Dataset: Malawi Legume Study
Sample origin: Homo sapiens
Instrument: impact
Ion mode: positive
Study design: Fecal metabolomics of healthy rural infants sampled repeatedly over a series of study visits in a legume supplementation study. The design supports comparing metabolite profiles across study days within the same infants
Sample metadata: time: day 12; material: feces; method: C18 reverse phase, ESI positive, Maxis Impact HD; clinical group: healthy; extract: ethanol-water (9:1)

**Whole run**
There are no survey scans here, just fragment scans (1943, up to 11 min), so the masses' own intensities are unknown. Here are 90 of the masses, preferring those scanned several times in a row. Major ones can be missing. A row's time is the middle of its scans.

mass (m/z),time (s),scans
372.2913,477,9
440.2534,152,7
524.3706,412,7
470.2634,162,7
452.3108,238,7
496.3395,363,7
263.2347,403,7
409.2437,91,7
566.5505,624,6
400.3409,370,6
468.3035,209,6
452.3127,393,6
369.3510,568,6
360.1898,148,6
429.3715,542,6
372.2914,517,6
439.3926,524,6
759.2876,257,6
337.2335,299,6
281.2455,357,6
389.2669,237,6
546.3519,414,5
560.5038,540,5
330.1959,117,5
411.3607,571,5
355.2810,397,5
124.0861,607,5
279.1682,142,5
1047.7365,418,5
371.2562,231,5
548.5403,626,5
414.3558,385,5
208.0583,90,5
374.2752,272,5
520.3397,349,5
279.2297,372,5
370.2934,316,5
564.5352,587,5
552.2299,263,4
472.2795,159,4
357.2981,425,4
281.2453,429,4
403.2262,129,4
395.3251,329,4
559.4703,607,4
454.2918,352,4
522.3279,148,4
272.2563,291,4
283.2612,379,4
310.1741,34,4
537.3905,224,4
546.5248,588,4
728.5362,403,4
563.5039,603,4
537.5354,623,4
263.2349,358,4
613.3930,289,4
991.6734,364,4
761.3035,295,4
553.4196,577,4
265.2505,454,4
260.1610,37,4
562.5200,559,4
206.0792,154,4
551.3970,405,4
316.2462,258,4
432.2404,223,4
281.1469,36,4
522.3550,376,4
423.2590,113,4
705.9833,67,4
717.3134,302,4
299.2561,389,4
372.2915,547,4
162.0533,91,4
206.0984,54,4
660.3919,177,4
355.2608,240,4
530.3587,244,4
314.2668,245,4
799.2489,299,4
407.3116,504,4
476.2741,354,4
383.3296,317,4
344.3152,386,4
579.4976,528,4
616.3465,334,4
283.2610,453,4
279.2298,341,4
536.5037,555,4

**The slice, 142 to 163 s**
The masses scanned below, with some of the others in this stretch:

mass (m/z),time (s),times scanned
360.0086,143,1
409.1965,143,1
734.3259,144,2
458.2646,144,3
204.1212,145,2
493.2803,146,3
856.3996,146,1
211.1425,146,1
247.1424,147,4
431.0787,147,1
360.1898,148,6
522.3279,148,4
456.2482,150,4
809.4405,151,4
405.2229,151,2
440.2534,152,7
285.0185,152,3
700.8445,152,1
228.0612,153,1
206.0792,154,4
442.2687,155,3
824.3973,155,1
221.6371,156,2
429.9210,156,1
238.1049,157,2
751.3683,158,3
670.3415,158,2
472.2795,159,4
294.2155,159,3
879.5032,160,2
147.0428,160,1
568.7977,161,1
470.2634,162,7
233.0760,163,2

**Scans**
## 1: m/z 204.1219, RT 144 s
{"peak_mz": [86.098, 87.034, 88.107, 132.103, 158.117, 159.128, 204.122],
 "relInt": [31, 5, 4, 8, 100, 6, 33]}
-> The ion is C9H18NO4+. Estimated probability 0.92. Class: Carboxylic acids and derivatives.
Peak assignments:
86.098 C5H12N+
132.103 C6H14NO2+
158.117 C8H16NO2+
204.122 C9H18NO4+ (precursor)

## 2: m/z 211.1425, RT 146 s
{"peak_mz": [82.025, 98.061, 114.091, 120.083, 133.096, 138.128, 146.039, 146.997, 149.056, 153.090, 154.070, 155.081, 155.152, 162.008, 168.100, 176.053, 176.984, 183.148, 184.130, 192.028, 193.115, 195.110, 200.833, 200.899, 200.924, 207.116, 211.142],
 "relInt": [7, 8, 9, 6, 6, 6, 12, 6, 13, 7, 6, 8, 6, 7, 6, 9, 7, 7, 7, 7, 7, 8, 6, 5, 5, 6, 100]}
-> Tentative composition C11H19N2O2+. This ion alone may not settle the call.

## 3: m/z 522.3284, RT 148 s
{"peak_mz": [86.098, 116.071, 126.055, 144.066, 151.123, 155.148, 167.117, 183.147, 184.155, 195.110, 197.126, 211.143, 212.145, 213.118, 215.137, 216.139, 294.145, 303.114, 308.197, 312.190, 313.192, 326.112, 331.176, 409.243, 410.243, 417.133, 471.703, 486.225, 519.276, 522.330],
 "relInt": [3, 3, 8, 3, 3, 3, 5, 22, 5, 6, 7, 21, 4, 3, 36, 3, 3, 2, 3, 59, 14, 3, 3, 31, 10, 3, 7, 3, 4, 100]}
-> Ion C26H44N5O6+, likely [M+H]+ of C26H43N5O6; structure open. Estimated probability 0.95. Class: Polypeptides.
Chance of each structure for C26H43N5O6 [M+H]+:
CCC(C)C(N)C(=O)N1CCCC1C(=O)N1CCCC1C(=O)N1CCCC1C(=O)NC(C(=O)O)C(C)C (in silico) (8%)
CC(C)CC(N)C(=O)N1CCCC1C(=O)N1CCCC1C(=O)N1CCCC1C(=O)NC(C(=O)O)C(C)C (in silico) (8%)
not listed (84%)
Peak assignments:
86.098 C5H12N+
116.071 C5H10NO2+
126.055 C6H8NO2+
144.066 C6H10NO3+
151.123 C9H15N2+
167.117 C9H15N2O+
184.155 C8H18N5+
211.143 C11H19N2O2+
213.118 C5H17N4O5+
294.145 C14H20N3O4+
308.197 C16H26N3O3+
326.112 C12H16N5O6+
331.176 C17H23N4O3+
522.330 C26H44N5O6+ (precursor)

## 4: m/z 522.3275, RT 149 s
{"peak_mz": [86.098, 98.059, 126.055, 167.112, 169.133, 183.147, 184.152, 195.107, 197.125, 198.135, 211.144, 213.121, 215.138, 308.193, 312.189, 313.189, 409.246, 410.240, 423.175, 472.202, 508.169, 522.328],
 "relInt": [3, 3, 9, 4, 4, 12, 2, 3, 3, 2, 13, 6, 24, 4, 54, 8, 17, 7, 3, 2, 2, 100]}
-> Ion C26H44N5O6+, likely [M+H]+ of C26H43N5O6; structure open. Estimated probability 0.96.
Chance of each structure for C26H43N5O6 [M+H]+:
CCC(C)C(N)C(=O)N1CCCC1C(=O)N1CCCC1C(=O)N1CCCC1C(=O)NC(C(=O)O)C(C)C (in silico) (8%)
CC(C)CC(N)C(=O)N1CCCC1C(=O)N1CCCC1C(=O)N1CCCC1C(=O)NC(C(=O)O)C(C)C (in silico) (8%)
not listed (84%)
Peak assignments:
98.059 C5H8NO+
126.055 C6H8NO2+
167.112 C4H15N4O3+
169.133 C9H17N2O+
195.107 C5H15N4O4+
197.125 C5H17N4O4+
198.135 C8H16N5O+
211.144 C11H19N2O2+
213.121 C10H17N2O3+
215.138 C10H19N2O3+
522.328 C26H44N5O6+ (precursor)

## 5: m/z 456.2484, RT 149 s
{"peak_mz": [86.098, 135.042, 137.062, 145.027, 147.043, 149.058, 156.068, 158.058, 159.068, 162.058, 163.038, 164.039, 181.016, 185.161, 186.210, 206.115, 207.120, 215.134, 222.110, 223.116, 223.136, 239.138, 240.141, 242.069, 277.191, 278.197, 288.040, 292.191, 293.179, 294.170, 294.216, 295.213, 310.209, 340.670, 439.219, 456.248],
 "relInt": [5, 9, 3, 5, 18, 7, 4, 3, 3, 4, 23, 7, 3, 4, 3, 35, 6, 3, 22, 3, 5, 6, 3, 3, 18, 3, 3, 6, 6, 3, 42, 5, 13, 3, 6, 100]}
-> Ion C25H34N3O5+, likely [M+H]+ of C25H33N3O5; structure open. Estimated probability 0.93.
Peak assignments:
145.027 C9H5O2+
147.043 C9H7O2+
163.038 C9H7O3+
239.138 C12H19N2O3+
277.191 C16H25N2O2+
292.191 C17H26NO3+
294.170 C16H24NO4+
294.216 C16H28N3O2+
310.209 C16H28N3O3+
439.219 C25H31N2O5+
456.248 C25H34N3O5+ (precursor)

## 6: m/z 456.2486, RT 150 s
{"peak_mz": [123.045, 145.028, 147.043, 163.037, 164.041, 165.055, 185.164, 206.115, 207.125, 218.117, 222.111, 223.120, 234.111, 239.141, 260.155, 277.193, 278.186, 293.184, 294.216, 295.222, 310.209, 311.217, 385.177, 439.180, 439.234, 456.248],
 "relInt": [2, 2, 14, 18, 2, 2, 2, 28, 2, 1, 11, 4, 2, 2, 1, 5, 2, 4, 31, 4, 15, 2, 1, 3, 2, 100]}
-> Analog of Coumaroyl,Caffeoyl-spermidine (O=C(C=Cc1ccc(O)c(O)c1)NCCCCNCCCNC(=O)C=Cc1ccc(O)cc1); mass difference +2.0157, +H2. (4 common, 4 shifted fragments) That gives C25H33N3O5 ([M+H]+). The formula is firmer than the structure.
Peak assignments:
147.043 C9H7O2+
165.055 C9H9O3+
222.111 C12H16NO3+
234.111 C13H16NO3+
294.216 C16H28N3O2+
310.209 C16H28N3O3+
456.248 C25H34N3O5+ (precursor)

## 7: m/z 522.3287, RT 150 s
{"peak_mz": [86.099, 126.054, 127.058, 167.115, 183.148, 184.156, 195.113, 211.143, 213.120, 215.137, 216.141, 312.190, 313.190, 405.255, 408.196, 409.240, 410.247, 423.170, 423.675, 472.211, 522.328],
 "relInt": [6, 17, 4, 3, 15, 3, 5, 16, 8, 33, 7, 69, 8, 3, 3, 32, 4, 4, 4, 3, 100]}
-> Ion C26H44N5O6+, likely [M+H]+ of C26H43N5O6; structure open. Estimated probability 0.96. Class: Polypeptides.
Chance of each structure for C26H43N5O6 [M+H]+:
CCC(C)C(N)C(=O)N1CCCC1C(=O)N1CCCC1C(=O)N1CCCC1C(=O)NC(C(=O)O)C(C)C (in silico) (8%)
CC(C)CC(N)C(=O)N1CCCC1C(=O)N1CCCC1C(=O)N1CCCC1C(=O)NC(C(=O)O)C(C)C (in silico) (8%)
not listed (84%)
Peak assignments:
126.054 C6H8NO2+
183.148 C10H19N2O+
195.113 C10H15N2O2+
211.143 C11H19N2O2+
213.120 C5H17N4O5+
215.137 C10H19N2O3+
313.190 C19H25N2O2+
409.240 C20H33N4O5+
410.247 C24H32N3O3+
522.328 C26H44N5O6+ (precursor)

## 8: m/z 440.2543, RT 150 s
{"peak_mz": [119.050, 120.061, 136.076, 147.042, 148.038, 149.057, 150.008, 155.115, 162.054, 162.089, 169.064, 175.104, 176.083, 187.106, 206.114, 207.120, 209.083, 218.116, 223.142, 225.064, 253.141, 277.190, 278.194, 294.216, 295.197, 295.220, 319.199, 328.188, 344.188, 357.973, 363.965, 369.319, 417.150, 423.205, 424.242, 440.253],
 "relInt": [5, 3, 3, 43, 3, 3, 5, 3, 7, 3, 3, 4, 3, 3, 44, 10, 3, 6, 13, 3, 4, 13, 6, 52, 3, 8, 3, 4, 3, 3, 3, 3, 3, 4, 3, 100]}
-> Ion C25H34N3O4+, likely [M+H]+ of C25H33N3O4; structure open. Estimated probability 0.94.
Chance of each structure for C25H33N3O4 [M+H]+:
NCCCCN(CCCNC(=O)CCc1ccc(O)cc1)C(=O)C=Cc1ccc(O)cc1 (in silico) (13%)
O=C(C=Cc1ccc(O)cc1)NCCCCNCCCNC(=O)CCc1ccc(O)cc1 (in silico) (9%)
not listed (78%)
Peak assignments:
119.050 C8H7O+
136.076 C8H10NO+
148.038 C8H6NO2+
162.054 C9H8NO2+
162.089 C10H12NO+
169.064 C12H9O+
187.106 C8H15N2O3+
206.114 C7H16N3O4+
218.116 C13H16NO2+
223.142 C12H19N2O2+
225.064 C13H9N2O2+
253.141 C14H21O4+
277.190 C16H25N2O2+
294.216 C16H28N3O2+
319.199 C18H27N2O3+
328.188 C20H26NO3+
440.253 C25H34N3O4+ (precursor)

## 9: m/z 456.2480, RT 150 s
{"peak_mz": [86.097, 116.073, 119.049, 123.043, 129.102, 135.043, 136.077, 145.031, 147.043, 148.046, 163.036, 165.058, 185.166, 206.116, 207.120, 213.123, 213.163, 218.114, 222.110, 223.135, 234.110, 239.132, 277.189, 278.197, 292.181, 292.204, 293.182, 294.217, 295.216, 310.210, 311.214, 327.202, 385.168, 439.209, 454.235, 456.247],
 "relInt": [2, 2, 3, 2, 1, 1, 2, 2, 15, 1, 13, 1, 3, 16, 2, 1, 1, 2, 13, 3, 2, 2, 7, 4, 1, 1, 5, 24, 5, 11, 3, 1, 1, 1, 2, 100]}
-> Ion C25H34N3O5+, likely [M+H]+ of C25H33N3O5; structure open. Estimated probability 0.96.
Peak assignments:
86.097 C5H12N+
119.049 C8H7O+
123.043 C7H7O2+
129.102 C6H13N2O+
135.043 C8H7O2+
136.077 C8H10NO+
147.043 C9H7O2+
163.036 C4H7N2O5+
185.166 C10H21N2O+
206.116 C12H16NO2+
213.123 C10H17N2O3+
213.163 C16H21+
277.189 C16H25N2O2+
278.197 C13H28NO5+
292.181 C19H22N3+
293.182 C16H25N2O3+
294.217 C16H28N3O2+
295.216 C20H27N2+
310.210 C16H28N3O3+
456.247 C25H34N3O5+ (precursor)

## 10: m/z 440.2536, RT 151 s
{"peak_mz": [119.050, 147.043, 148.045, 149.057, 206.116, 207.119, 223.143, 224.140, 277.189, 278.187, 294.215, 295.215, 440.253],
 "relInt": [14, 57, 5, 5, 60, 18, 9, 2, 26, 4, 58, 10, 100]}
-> Ion C25H34N3O4+, likely [M+H]+ of C25H33N3O4; structure open. Estimated probability 0.97. Class: Cinnamic acids and derivatives.
Chance of each structure for C25H33N3O4 [M+H]+:
NCCCCN(CCCNC(=O)CCc1ccc(O)cc1)C(=O)C=Cc1ccc(O)cc1 (in silico) (13%)
O=C(C=Cc1ccc(O)cc1)NCCCCNCCCNC(=O)CCc1ccc(O)cc1 (in silico) (9%)
not listed (78%)
Peak assignments:
119.050 C8H7O+
147.043 C9H7O2+
206.116 C12H16NO2+
223.143 C12H19N2O2+
277.189 C16H25N2O2+
294.215 C16H28N3O2+
440.253 C25H34N3O4+ (precursor)

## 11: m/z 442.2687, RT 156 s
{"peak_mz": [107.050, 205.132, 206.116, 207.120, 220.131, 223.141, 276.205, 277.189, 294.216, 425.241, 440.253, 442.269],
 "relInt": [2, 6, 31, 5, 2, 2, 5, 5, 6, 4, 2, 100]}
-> Ion C25H36N3O4+, likely [M+H]+ of C25H35N3O4; structure open. Estimated probability 0.88. Class: Phenols.
Chance of each structure for C25H35N3O4 [M+H]+:
NCCCCN(CCCNC(=O)CCc1ccc(O)cc1)C(=O)CCc1ccc(O)cc1 (in silico) (11%)
O=C(CCc1ccc(O)cc1)NCCCCNCCCNC(=O)CCc1ccc(O)cc1 (in silico) (5%)
not listed (84%)
Peak assignments:
107.050 C7H7O+
205.132 C12H17N2O+
206.116 C12H16NO2+
276.205 C16H26N3O+
277.189 C16H25N2O2+
294.216 C16H28N3O2+
425.241 C25H33N2O4+
442.269 C25H36N3O4+ (precursor)

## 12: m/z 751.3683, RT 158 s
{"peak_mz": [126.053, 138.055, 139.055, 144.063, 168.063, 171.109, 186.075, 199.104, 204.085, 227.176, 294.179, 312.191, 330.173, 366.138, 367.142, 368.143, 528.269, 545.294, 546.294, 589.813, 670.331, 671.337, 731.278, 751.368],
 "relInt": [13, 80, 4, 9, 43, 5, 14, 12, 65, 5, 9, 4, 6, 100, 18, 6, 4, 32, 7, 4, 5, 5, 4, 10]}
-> Not annotated.

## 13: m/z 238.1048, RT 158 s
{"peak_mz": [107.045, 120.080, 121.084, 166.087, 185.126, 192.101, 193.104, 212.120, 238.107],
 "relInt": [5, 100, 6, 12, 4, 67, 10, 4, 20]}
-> Ion C12H16NO4+, likely [M+H]+ of C12H15NO4; structure open. A better scan would help confirm this. Estimated probability 0.92.
Chance of each structure for C12H15NO4 [M+H]+:
N-lactoyl-phenylalanine, CC(O)C(=O)NC(Cc1ccccc1)C(=O)O (28%)
not listed (72%)
Peak assignments:
120.080 C8H10N+
166.087 C9H12NO2+
192.101 C11H14NO2+
238.107 C12H16NO4+ (precursor)

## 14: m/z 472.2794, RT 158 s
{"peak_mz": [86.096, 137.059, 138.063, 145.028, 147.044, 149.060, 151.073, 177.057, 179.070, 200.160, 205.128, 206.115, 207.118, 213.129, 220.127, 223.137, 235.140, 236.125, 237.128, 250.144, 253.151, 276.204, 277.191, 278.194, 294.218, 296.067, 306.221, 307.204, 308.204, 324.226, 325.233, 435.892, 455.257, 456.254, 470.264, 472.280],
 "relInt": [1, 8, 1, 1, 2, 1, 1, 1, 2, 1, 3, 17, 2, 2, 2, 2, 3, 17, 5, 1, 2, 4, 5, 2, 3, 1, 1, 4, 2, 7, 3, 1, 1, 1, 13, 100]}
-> Tentative composition C26H38N3O5+. Estimated probability 0.64.
Chance of each structure for C26H37N3O5 [M+H]+:
COc1cc(CCC(=O)NCCCN(CCCCN)C(=O)CCc2ccc(O)cc2)ccc1O (in silico) (7%)
COc1cc(CCC(=O)NCCCCNCCCNC(=O)CCc2ccc(O)cc2)ccc1O (in silico) (3%)
not listed (90%)
Peak assignments:
86.096 C5H12N+
137.059 C8H9O2+
145.028 C9H5O2+
147.044 C9H7O2+
149.060 C9H9O2+
179.070 C10H11O3+
213.129 C15H17O+
220.127 C8H18N3O4+
250.144 C14H20NO3+
253.151 C13H21N2O3+
276.204 C16H26N3O+
277.191 C16H25N2O2+
306.221 C22H28N+
307.204 C22H27O+
324.226 C17H30N3O3+
325.233 C19H33O4+
455.257 C26H35N2O5+
472.280 C26H38N3O5+ (precursor)

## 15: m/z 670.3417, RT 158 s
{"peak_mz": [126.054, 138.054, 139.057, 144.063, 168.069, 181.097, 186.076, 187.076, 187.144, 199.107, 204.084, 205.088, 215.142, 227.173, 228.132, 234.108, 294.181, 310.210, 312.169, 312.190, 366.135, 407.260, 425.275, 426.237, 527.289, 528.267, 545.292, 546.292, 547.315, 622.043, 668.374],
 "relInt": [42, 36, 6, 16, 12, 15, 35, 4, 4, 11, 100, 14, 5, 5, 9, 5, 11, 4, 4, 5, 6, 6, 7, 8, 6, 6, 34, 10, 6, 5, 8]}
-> No annotation.

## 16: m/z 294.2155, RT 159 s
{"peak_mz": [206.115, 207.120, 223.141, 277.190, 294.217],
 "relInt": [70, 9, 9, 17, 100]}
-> Ion C16H28N3O2+, likely [M+H]+ of C16H27N3O2; structure open. A better scan would help confirm this. Estimated probability 0.72.
Peak assignments:
206.115 C12H16NO2+
277.190 C16H25N2O2+
294.217 C16H28N3O2+ (precursor)

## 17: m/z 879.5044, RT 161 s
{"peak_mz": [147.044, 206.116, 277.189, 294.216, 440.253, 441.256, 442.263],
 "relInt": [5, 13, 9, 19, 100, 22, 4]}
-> Ion C50H67N6O8+, likely [2M+H]+ of C25H33N3O4; structure open. This ion alone may not settle the call. Estimated probability 0.73.
Peak assignments:
147.044 C9H7O2+
206.116 C12H16NO2+

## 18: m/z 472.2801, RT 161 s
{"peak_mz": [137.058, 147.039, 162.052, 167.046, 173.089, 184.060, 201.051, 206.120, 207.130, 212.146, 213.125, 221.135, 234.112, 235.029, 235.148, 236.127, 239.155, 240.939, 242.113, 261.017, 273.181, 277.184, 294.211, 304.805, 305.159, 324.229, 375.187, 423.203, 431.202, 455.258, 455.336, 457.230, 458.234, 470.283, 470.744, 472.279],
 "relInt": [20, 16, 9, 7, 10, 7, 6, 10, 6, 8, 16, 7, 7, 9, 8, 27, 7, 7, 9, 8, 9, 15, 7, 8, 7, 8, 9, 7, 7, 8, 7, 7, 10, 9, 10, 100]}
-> Ion C26H38N3O5+, likely [M+H]+ of C26H37N3O5; structure open. Estimated probability 0.88. Class: Phenols. A better scan would help confirm this.
Peak assignments:
147.039 C4H7N2O4+
167.046 C7H7N2O3+
184.060 C8H10NO4+
201.051 C7H9N2O5+
234.112 C13H16NO3+
235.148 C18H19+
236.127 C13H18NO3+
239.155 C16H19N2+
242.113 C10H16N3O4+
273.181 C13H25N2O4+
375.187 C20H27N2O5+
455.258 C26H35N2O5+
472.279 C26H38N3O5+ (precursor)

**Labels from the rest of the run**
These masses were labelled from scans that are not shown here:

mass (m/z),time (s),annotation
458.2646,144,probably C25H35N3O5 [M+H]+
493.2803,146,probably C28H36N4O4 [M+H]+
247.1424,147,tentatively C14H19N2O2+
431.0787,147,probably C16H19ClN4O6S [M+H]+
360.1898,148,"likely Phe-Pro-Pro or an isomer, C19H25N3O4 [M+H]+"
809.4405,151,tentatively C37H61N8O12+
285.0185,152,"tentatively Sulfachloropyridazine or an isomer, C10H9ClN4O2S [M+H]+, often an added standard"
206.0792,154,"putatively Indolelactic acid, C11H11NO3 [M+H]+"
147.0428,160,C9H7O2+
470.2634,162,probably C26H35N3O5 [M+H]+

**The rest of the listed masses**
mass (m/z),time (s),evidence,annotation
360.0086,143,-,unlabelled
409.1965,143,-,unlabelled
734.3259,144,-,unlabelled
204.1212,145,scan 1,C9H18NO4+
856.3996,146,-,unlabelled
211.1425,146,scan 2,tentatively C11H19N2O2+
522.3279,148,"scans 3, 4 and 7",probably C26H43N5O6 [M+H]+
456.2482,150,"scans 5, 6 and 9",probably C25H33N3O5 [M+H]+
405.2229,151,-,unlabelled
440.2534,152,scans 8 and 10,probably C25H33N3O4 [M+H]+
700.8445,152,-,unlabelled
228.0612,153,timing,probably [M+Na]+ of the molecule that gives 206.0792 (putatively Indolelactic acid)
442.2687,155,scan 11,probably C25H35N3O4 [M+H]+
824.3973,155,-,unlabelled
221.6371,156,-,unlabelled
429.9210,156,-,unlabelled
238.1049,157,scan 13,probably C12H15NO4 [M+H]+
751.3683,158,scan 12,unlabelled
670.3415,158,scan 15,unlabelled
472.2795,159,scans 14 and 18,probably C26H37N3O5 [M+H]+
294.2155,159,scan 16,probably C16H27N3O2 [M+H]+
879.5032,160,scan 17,probably C25H33N3O4 [2M+H]+
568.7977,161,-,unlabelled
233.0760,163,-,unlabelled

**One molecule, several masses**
- At 154 s, 2 masses probably come from one molecule, putatively Indolelactic acid (C11H11NO3): 206.0792 [M+H]+ and 228.0612 [M+Na]+.